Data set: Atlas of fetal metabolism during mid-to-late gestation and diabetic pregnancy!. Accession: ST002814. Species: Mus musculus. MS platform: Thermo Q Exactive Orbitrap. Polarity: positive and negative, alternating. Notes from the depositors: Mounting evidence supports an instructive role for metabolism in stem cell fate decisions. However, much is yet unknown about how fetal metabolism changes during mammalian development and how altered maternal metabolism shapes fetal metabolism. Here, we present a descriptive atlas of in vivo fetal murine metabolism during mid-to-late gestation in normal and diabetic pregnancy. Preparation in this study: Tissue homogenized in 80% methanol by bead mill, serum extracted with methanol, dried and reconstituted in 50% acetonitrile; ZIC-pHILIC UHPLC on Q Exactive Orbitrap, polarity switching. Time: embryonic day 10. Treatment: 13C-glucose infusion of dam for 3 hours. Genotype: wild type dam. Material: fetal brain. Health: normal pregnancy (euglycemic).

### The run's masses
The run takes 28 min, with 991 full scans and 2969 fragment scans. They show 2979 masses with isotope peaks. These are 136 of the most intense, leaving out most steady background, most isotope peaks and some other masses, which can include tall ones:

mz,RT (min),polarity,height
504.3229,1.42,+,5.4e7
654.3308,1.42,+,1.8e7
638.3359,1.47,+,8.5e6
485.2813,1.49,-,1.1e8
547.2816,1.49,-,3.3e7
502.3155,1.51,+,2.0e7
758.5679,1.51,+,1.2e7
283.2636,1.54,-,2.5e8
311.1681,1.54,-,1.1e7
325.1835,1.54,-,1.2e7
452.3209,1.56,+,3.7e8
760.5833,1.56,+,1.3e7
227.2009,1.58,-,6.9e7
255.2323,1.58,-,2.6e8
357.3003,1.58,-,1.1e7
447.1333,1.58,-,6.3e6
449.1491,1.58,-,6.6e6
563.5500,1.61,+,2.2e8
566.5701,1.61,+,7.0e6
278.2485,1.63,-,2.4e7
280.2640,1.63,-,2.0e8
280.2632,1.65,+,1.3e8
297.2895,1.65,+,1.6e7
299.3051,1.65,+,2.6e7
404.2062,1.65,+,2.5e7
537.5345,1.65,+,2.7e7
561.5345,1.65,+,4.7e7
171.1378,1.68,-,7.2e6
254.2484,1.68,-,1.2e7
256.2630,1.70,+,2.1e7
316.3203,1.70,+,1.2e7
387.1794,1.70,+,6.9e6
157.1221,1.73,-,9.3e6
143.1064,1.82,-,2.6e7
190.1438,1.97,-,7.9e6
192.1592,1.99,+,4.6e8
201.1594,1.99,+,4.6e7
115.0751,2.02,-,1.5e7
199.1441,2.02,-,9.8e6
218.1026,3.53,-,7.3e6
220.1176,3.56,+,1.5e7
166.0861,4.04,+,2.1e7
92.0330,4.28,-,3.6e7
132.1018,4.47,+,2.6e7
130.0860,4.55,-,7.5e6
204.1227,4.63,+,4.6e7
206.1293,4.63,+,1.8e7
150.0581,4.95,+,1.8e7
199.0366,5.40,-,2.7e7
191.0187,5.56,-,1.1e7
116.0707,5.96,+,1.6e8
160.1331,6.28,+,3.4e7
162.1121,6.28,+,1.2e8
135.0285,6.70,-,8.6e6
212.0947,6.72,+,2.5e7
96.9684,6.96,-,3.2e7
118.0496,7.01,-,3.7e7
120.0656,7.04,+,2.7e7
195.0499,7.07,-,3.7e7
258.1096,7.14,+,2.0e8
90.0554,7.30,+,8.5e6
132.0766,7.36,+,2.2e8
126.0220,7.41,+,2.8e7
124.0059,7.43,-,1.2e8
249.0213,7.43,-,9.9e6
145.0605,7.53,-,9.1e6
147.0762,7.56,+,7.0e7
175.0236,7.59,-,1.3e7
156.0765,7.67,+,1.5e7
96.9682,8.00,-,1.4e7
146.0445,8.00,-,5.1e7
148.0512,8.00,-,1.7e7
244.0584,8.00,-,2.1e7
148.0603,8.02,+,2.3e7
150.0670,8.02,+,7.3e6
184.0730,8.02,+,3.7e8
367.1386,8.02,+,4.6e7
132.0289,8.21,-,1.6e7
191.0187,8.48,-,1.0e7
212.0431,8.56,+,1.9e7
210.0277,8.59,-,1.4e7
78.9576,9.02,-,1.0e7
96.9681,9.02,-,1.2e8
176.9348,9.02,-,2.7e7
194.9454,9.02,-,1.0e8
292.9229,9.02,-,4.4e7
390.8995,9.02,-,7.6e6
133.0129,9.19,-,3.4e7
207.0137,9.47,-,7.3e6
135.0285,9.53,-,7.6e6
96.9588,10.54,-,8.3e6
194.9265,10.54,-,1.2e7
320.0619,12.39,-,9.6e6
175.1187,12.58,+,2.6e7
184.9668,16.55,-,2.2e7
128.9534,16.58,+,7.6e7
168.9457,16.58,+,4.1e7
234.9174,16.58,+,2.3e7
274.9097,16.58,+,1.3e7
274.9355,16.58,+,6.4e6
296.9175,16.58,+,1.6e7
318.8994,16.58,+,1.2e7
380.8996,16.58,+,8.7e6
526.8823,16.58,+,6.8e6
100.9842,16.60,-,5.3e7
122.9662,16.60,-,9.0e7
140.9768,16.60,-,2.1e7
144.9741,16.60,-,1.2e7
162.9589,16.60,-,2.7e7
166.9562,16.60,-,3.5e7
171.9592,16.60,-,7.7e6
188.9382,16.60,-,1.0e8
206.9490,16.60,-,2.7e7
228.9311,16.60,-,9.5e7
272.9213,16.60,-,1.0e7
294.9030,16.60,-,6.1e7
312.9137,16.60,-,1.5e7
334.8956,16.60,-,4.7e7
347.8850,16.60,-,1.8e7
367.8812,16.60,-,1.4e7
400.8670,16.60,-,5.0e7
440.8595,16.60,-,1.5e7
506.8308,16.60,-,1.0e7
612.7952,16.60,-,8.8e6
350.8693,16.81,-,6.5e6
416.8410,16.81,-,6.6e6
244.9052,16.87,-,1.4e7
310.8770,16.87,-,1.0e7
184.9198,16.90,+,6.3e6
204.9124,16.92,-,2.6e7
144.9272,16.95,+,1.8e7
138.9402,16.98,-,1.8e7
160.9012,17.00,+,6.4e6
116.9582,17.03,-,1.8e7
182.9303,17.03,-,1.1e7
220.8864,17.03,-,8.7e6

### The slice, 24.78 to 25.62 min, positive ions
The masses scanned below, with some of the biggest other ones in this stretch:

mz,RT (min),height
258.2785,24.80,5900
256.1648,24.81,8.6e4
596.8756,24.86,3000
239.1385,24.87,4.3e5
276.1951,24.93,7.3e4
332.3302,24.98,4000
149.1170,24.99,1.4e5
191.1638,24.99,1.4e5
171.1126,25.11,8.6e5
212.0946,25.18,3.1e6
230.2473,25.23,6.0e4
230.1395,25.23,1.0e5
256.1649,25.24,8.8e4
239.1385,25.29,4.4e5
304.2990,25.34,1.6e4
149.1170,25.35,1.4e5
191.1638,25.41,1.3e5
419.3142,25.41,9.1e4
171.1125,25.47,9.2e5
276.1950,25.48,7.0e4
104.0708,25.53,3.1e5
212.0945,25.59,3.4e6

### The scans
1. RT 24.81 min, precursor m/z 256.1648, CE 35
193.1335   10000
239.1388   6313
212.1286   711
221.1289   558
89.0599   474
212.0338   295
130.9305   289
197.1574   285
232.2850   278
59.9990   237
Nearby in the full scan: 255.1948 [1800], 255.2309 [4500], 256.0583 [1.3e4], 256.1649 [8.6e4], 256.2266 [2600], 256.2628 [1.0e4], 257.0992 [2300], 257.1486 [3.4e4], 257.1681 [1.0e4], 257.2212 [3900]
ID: C12H22N3O3+; most likely C12H18N2O3 as [M+NH4]+. No structure assigned. Estimated probability 0.94.
Annotated peaks: m/z 193.1335 C11H17N2O+ (CH5NO2 lost); m/z 212.1286 C11H18NO3+ (CH4N2 lost); m/z 221.1289 C12H17N2O2+ (H2O + NH3 lost); m/z 239.1388 C12H19N2O3+ (NH3 lost)

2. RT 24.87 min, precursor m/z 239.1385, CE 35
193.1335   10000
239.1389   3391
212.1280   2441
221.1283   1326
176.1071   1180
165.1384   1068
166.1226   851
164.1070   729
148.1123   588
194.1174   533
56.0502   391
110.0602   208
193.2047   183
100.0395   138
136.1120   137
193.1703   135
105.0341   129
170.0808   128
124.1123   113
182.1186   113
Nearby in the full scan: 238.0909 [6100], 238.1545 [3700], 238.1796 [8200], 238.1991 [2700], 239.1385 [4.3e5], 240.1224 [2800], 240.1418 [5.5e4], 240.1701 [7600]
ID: Ion formula C12H19N2O3+; adduct and structure open. Estimated probability 0.98. Likely class: Carboxylic acids and derivatives.
Annotated peaks: m/z 148.1123 C10H14N+ (C2H5NO3 lost); m/z 164.1070 C10H14NO+ (C2H5NO2 lost); m/z 165.1384 C10H17N2+ (C2H2O3 lost); m/z 166.1226 C10H16NO+ (C2H3NO2 lost); m/z 176.1071 C11H14NO+ (CH5NO2 lost); m/z 193.1335 C11H17N2O+ (CH2O2 lost); m/z 194.1174 C11H16NO2+ (CH3NO lost); m/z 212.1280 C11H18NO3+ (HCN lost); m/z 221.1283 C12H17N2O2+ (H2O lost); m/z 239.1389 C12H19N2O3+ (precursor)

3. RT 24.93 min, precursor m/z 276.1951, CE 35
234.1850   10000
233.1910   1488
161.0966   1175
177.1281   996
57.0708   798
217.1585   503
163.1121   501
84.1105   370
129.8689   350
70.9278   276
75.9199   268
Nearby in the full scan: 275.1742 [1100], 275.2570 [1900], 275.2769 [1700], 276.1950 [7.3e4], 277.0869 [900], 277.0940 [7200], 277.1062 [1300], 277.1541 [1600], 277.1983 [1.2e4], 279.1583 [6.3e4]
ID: Ion formula C17H26NO2+; adduct and structure open. Estimated probability 0.99.
Annotated peaks: m/z 57.0708 C4H9+; m/z 161.0966 C11H13O+ (C6H13NO lost); m/z 163.1121 C11H15O+ (C6H11NO lost); m/z 177.1281 C12H17O+ (C5H9NO lost); m/z 217.1585 C15H21O+ (C2H5NO lost); m/z 233.1910 C16H25O+ (HNCO lost); m/z 234.1850 C15H24NO+ (C2H2O lost)

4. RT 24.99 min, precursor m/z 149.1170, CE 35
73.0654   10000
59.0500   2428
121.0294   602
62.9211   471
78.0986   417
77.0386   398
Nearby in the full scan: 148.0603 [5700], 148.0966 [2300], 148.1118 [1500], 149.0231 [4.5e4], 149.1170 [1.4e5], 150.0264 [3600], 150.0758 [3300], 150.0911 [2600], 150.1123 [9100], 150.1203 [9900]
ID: C7H17O3+; most likely C7H16O3 as [M+H]+. No structure assigned. Estimated probability 0.98. Likely class: Organooxygen compounds.
Annotated peaks: m/z 59.0500 C3H7O+ (C4H10O2 lost); m/z 73.0654 C4H9O+ (C3H8O2 lost)
Ranked candidates for C7H16O3 [M+H]+: 1-(1-methoxypropan-2-yloxy)propan-2-ol, COCC(C)OCC(C)O 21%; 2-(2-methoxypropoxy)propan-1-ol, COC(C)COC(C)CO 3%; none of these 76%

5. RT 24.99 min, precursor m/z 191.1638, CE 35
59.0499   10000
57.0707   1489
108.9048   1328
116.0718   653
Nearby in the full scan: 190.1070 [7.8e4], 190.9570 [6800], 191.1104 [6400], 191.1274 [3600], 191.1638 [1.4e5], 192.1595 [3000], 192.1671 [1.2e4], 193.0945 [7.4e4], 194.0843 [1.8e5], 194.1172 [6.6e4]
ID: C10H23O3+; most likely C10H22O3 as [M+H]+. No structure assigned. Estimated probability 0.99. Likely class: Organooxygen compounds.
Annotated peaks: m/z 57.0707 C4H9+ (C6H14O3 lost); m/z 59.0499 C3H7O+ (C7H16O2 lost)
Ranked candidates for C10H22O3 [M+H]+: 1-(1-butoxypropan-2-yloxy)propan-2-ol, CCCCOCC(C)OCC(C)O 19%; 2-(2-butoxypropoxy)propan-1-ol, CCCCOC(C)COC(C)CO 3%; none of these 78%

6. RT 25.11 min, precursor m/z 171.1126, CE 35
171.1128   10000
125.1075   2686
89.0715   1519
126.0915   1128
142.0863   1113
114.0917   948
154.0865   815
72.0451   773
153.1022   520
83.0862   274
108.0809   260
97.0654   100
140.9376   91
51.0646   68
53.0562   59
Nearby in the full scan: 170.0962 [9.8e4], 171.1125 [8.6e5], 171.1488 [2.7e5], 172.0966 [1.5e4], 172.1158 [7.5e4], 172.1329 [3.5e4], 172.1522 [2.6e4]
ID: Ion formula C8H15N2O2+; adduct and structure open. Estimated probability 0.99.
Annotated peaks: m/z 72.0451 C3H6NO+ (C5H9NO lost); m/z 83.0862 C6H11+ (C2H4N2O2 lost); m/z 89.0715 C3H9N2O+ (C5H6O lost); m/z 108.0809 C7H10N+ (CH5NO2 lost); m/z 114.0917 C6H12NO+ (C2H3NO lost); m/z 125.1075 C7H13N2+ (CH2O2 lost); m/z 126.0915 C7H12NO+ (CH3NO lost); m/z 142.0863 C7H12NO2+ (CH3N lost); m/z 153.1022 C8H13N2O+ (H2O lost); m/z 154.0865 C8H12NO2+ (NH3 lost); m/z 171.1128 C8H15N2O2+ (precursor)
Ranked candidates for C8H14N2O2 [M+H]+: 1,5-diazecane-2,6-dione, O=C1CCCCNC(=O)CCN1 10%; none of these 90%

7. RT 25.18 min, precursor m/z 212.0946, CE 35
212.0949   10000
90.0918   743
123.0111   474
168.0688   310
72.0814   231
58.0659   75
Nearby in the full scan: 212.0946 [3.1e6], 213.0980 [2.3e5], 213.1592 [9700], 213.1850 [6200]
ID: Ion formula C7H18NO4S+; adduct and structure open. Estimated probability 1.00. Likely class: Organic sulfonic acids and derivatives.
Annotated peaks: m/z 58.0659 C3H8N+ (C4H10O4S lost); m/z 72.0814 C4H10N+ (C3H8O4S lost); m/z 90.0918 C4H12NO+ (C3H6O3S lost); m/z 123.0111 C3H7O3S+ (C4H11NO lost); m/z 168.0688 C5H14NO3S+ (C2H4O lost); m/z 212.0949 C7H18NO4S+ (precursor)

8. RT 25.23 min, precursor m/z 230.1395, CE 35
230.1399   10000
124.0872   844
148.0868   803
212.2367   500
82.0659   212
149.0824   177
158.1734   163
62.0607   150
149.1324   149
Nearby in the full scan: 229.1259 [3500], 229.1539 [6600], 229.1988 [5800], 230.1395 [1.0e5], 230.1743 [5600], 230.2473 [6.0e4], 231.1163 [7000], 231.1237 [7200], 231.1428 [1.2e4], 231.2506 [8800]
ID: Ion formula C12H16N5+; adduct and structure open. Estimated probability 0.98. Likely class: Diazines.
Annotated peaks: m/z 82.0659 C5H8N+ (C7H8N4 lost); m/z 124.0872 C6H10N3+ (C6H6N2 lost); m/z 148.0868 C8H10N3+ (C4H6N2 lost); m/z 149.0824 C7H9N4+ (C5H7N lost); m/z 230.1399 C12H16N5+ (precursor)

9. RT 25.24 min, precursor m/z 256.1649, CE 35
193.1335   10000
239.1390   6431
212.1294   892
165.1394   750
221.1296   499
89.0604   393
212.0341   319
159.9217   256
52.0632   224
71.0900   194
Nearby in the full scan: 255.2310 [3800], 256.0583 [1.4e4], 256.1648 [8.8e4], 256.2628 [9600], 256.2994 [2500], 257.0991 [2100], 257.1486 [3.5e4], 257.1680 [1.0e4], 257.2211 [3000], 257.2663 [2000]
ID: C12H22N3O3+; most likely C12H18N2O3 as [M+NH4]+. No structure assigned. Estimated probability 0.94.
Annotated peaks: m/z 165.1394 C10H17N2+ (C2H5NO3 lost); m/z 193.1335 C11H17N2O+ (CH5NO2 lost); m/z 212.1294 C11H18NO3+ (CH4N2 lost); m/z 221.1296 C12H17N2O2+ (H2O + NH3 lost); m/z 239.1390 C12H19N2O3+ (NH3 lost)

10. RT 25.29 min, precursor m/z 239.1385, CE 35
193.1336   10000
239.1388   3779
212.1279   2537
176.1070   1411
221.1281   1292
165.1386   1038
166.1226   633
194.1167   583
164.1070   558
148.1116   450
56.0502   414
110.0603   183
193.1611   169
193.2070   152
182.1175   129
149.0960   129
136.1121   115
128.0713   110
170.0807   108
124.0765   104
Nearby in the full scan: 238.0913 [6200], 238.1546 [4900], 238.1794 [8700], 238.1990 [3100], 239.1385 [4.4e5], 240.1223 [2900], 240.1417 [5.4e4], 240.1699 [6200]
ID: Ion formula C12H19N2O3+; adduct and structure open. Estimated probability 0.98. Likely class: Carboxylic acids and derivatives.
Annotated peaks: m/z 56.0502 C3H6N+ (C9H13NO3 lost); m/z 148.1116 C10H14N+ (C2H5NO3 lost); m/z 164.1070 C10H14NO+ (C2H5NO2 lost); m/z 165.1386 C10H17N2+ (C2H2O3 lost); m/z 166.1226 C10H16NO+ (C2H3NO2 lost); m/z 176.1070 C11H14NO+ (CH5NO2 lost); m/z 193.1336 C11H17N2O+ (CH2O2 lost); m/z 212.1279 C11H18NO3+ (HCN lost); m/z 221.1281 C12H17N2O2+ (H2O lost); m/z 239.1388 C12H19N2O3+ (precursor)

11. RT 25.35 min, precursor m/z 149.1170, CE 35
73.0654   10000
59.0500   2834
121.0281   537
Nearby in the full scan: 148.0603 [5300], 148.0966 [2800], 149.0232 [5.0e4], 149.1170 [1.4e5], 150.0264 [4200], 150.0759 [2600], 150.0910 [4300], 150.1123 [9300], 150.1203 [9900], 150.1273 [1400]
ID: C7H17O3+; most likely C7H16O3 as [M+H]+. No structure assigned. Estimated probability 0.98. Likely class: Organooxygen compounds.
Annotated peaks: m/z 59.0500 C3H7O+ (C4H10O2 lost); m/z 73.0654 C4H9O+ (C3H8O2 lost)
Ranked candidates for C7H16O3 [M+H]+: 1-(1-methoxypropan-2-yloxy)propan-2-ol, COCC(C)OCC(C)O 21%; 2-(2-methoxypropoxy)propan-1-ol, COC(C)COC(C)CO 3%; none of these 76%

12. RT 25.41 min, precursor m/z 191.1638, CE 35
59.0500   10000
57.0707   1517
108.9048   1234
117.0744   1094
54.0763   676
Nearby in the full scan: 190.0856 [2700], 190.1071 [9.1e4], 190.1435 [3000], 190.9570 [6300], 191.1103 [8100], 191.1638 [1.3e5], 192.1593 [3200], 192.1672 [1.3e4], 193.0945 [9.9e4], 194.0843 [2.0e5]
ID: C10H23O3+; most likely C10H22O3 as [M+H]+. No structure assigned. Estimated probability 0.99. Likely class: Organooxygen compounds.
Annotated peaks: m/z 57.0707 C4H9+ (C6H14O3 lost); m/z 59.0500 C3H7O+ (C7H16O2 lost)
Ranked candidates for C10H22O3 [M+H]+: 1-(1-butoxypropan-2-yloxy)propan-2-ol, CCCCOCC(C)OCC(C)O 19%; 2-(2-butoxypropoxy)propan-1-ol, CCCCOC(C)COC(C)CO 3%; none of these 78%

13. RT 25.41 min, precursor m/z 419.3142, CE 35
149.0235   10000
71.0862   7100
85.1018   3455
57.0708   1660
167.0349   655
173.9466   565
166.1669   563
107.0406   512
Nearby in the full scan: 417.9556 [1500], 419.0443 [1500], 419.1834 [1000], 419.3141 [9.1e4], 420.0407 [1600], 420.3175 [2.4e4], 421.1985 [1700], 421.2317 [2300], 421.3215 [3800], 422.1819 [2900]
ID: Precursor ion composition C26H43O4+; no structure assigned.
Annotated peaks: m/z 57.0708 C4H9+; m/z 71.0862 C5H11+; m/z 85.1018 C6H13+; m/z 149.0235 C8H5O3+; m/z 167.0349 C8H7O4+

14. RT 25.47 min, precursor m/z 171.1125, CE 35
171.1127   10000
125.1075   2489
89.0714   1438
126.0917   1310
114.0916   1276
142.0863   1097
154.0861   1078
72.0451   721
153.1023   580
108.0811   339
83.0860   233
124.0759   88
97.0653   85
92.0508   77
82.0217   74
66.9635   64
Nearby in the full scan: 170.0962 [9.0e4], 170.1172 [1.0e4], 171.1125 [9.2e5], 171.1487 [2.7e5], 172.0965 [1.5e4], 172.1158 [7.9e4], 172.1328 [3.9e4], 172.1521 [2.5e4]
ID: Ion formula C8H15N2O2+; adduct and structure open. Estimated probability 0.99.
Annotated peaks: m/z 72.0451 C3H6NO+ (C5H9NO lost); m/z 83.0860 C6H11+ (C2H4N2O2 lost); m/z 89.0714 C3H9N2O+ (C5H6O lost); m/z 108.0811 C7H10N+ (CH5NO2 lost); m/z 114.0916 C6H12NO+ (C2H3NO lost); m/z 125.1075 C7H13N2+ (CH2O2 lost); m/z 126.0917 C7H12NO+ (CH3NO lost); m/z 142.0863 C7H12NO2+ (CH3N lost); m/z 153.1023 C8H13N2O+ (H2O lost); m/z 154.0861 C8H12NO2+ (NH3 lost); m/z 171.1127 C8H15N2O2+ (precursor)
Ranked candidates for C8H14N2O2 [M+H]+: 1,5-diazecane-2,6-dione, O=C1CCCCNC(=O)CCN1 10%; none of these 90%

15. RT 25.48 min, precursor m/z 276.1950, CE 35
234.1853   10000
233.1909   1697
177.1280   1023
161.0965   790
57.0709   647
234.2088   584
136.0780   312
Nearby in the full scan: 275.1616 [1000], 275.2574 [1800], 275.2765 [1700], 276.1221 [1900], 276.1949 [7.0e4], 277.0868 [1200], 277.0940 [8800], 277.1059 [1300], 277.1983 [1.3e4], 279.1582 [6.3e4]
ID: Ion formula probably C17H26NO2+. Estimated probability 0.63.
Annotated peaks: m/z 57.0709 C4H9+; m/z 161.0965 C11H13O+ (C6H13NO lost); m/z 177.1280 C12H17O+ (C5H9NO lost); m/z 233.1909 C16H25O+ (HNCO lost); m/z 234.1853 C15H24NO+ (C2H2O lost)

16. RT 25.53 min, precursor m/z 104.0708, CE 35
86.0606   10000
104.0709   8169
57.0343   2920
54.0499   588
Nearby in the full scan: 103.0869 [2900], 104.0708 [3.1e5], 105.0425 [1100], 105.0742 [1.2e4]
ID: Ion formula C4H10NO2+; adduct and structure open. Estimated probability 0.91.
Annotated peaks: m/z 57.0343 C3H5O+ (CH5NO lost); m/z 86.0606 C4H8NO+ (H2O lost); m/z 104.0709 C4H10NO2+ (precursor)
Ranked candidates for C4H9NO2 [M+H]+: HBA, CC(O)CC(N)=O 12%; 3-aminoisobutanoic acid, CC(CN)C(=O)O 8%; 3-amino-2-hydroxybutanal, CC(N)C(O)C=O 6%; none of these 74%

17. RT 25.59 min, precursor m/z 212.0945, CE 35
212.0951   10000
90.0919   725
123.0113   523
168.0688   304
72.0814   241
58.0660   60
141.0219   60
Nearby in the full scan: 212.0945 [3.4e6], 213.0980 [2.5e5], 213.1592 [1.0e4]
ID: Ion formula C7H18NO4S+; adduct and structure open. Estimated probability 1.00. Likely class: Organic sulfonic acids and derivatives.
Annotated peaks: m/z 58.0660 C3H8N+ (C4H10O4S lost); m/z 72.0814 C4H10N+ (C3H8O4S lost); m/z 90.0919 C4H12NO+ (C3H6O3S lost); m/z 123.0113 C3H7O3S+ (C4H11NO lost); m/z 141.0219 C3H9O4S+ (C4H9N lost); m/z 168.0688 C5H14NO3S+ (C2H4O lost); m/z 212.0951 C7H18NO4S+ (precursor)

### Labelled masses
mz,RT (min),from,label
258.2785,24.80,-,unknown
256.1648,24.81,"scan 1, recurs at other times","probably C12H18N2O3 [M+NH4]+ (perhaps background, or a peak's tail)"
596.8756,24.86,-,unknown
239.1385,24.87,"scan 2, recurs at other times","C12H19N2O3+ (perhaps background, or a peak's tail)"
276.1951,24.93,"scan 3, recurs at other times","C17H26NO2+ (perhaps background, or a peak's tail)"
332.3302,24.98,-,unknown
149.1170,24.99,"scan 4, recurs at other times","probably C7H16O3 [M+H]+ (perhaps background, or a peak's tail)"
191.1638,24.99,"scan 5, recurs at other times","probably C10H22O3 [M+H]+ (perhaps background, or a peak's tail)"
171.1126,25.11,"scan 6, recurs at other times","C8H15N2O2+ (perhaps background, or a peak's tail)"
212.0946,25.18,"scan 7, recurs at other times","C7H18NO4S+ (perhaps background, or a peak's tail)"
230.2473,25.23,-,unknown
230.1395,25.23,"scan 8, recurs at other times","C12H16N5+ (perhaps background, or a peak's tail)"
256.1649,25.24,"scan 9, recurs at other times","probably C12H18N2O3 [M+NH4]+ (perhaps background, or a peak's tail)"
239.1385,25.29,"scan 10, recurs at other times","C12H19N2O3+ (perhaps background, or a peak's tail)"
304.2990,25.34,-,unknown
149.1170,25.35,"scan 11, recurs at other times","probably C7H16O3 [M+H]+ (perhaps background, or a peak's tail)"
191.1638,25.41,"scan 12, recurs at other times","probably C10H22O3 [M+H]+ (perhaps background, or a peak's tail)"
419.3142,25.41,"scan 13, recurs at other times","C26H43O4+ (perhaps background, or a peak's tail)"
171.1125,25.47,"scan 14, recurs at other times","C8H15N2O2+ (perhaps background, or a peak's tail)"
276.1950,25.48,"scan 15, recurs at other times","tentatively C17H26NO2+ (perhaps background, or a peak's tail)"
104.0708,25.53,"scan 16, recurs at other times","C4H10NO2+ (perhaps background, or a peak's tail)"
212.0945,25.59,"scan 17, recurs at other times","C7H18NO4S+ (perhaps background, or a peak's tail)"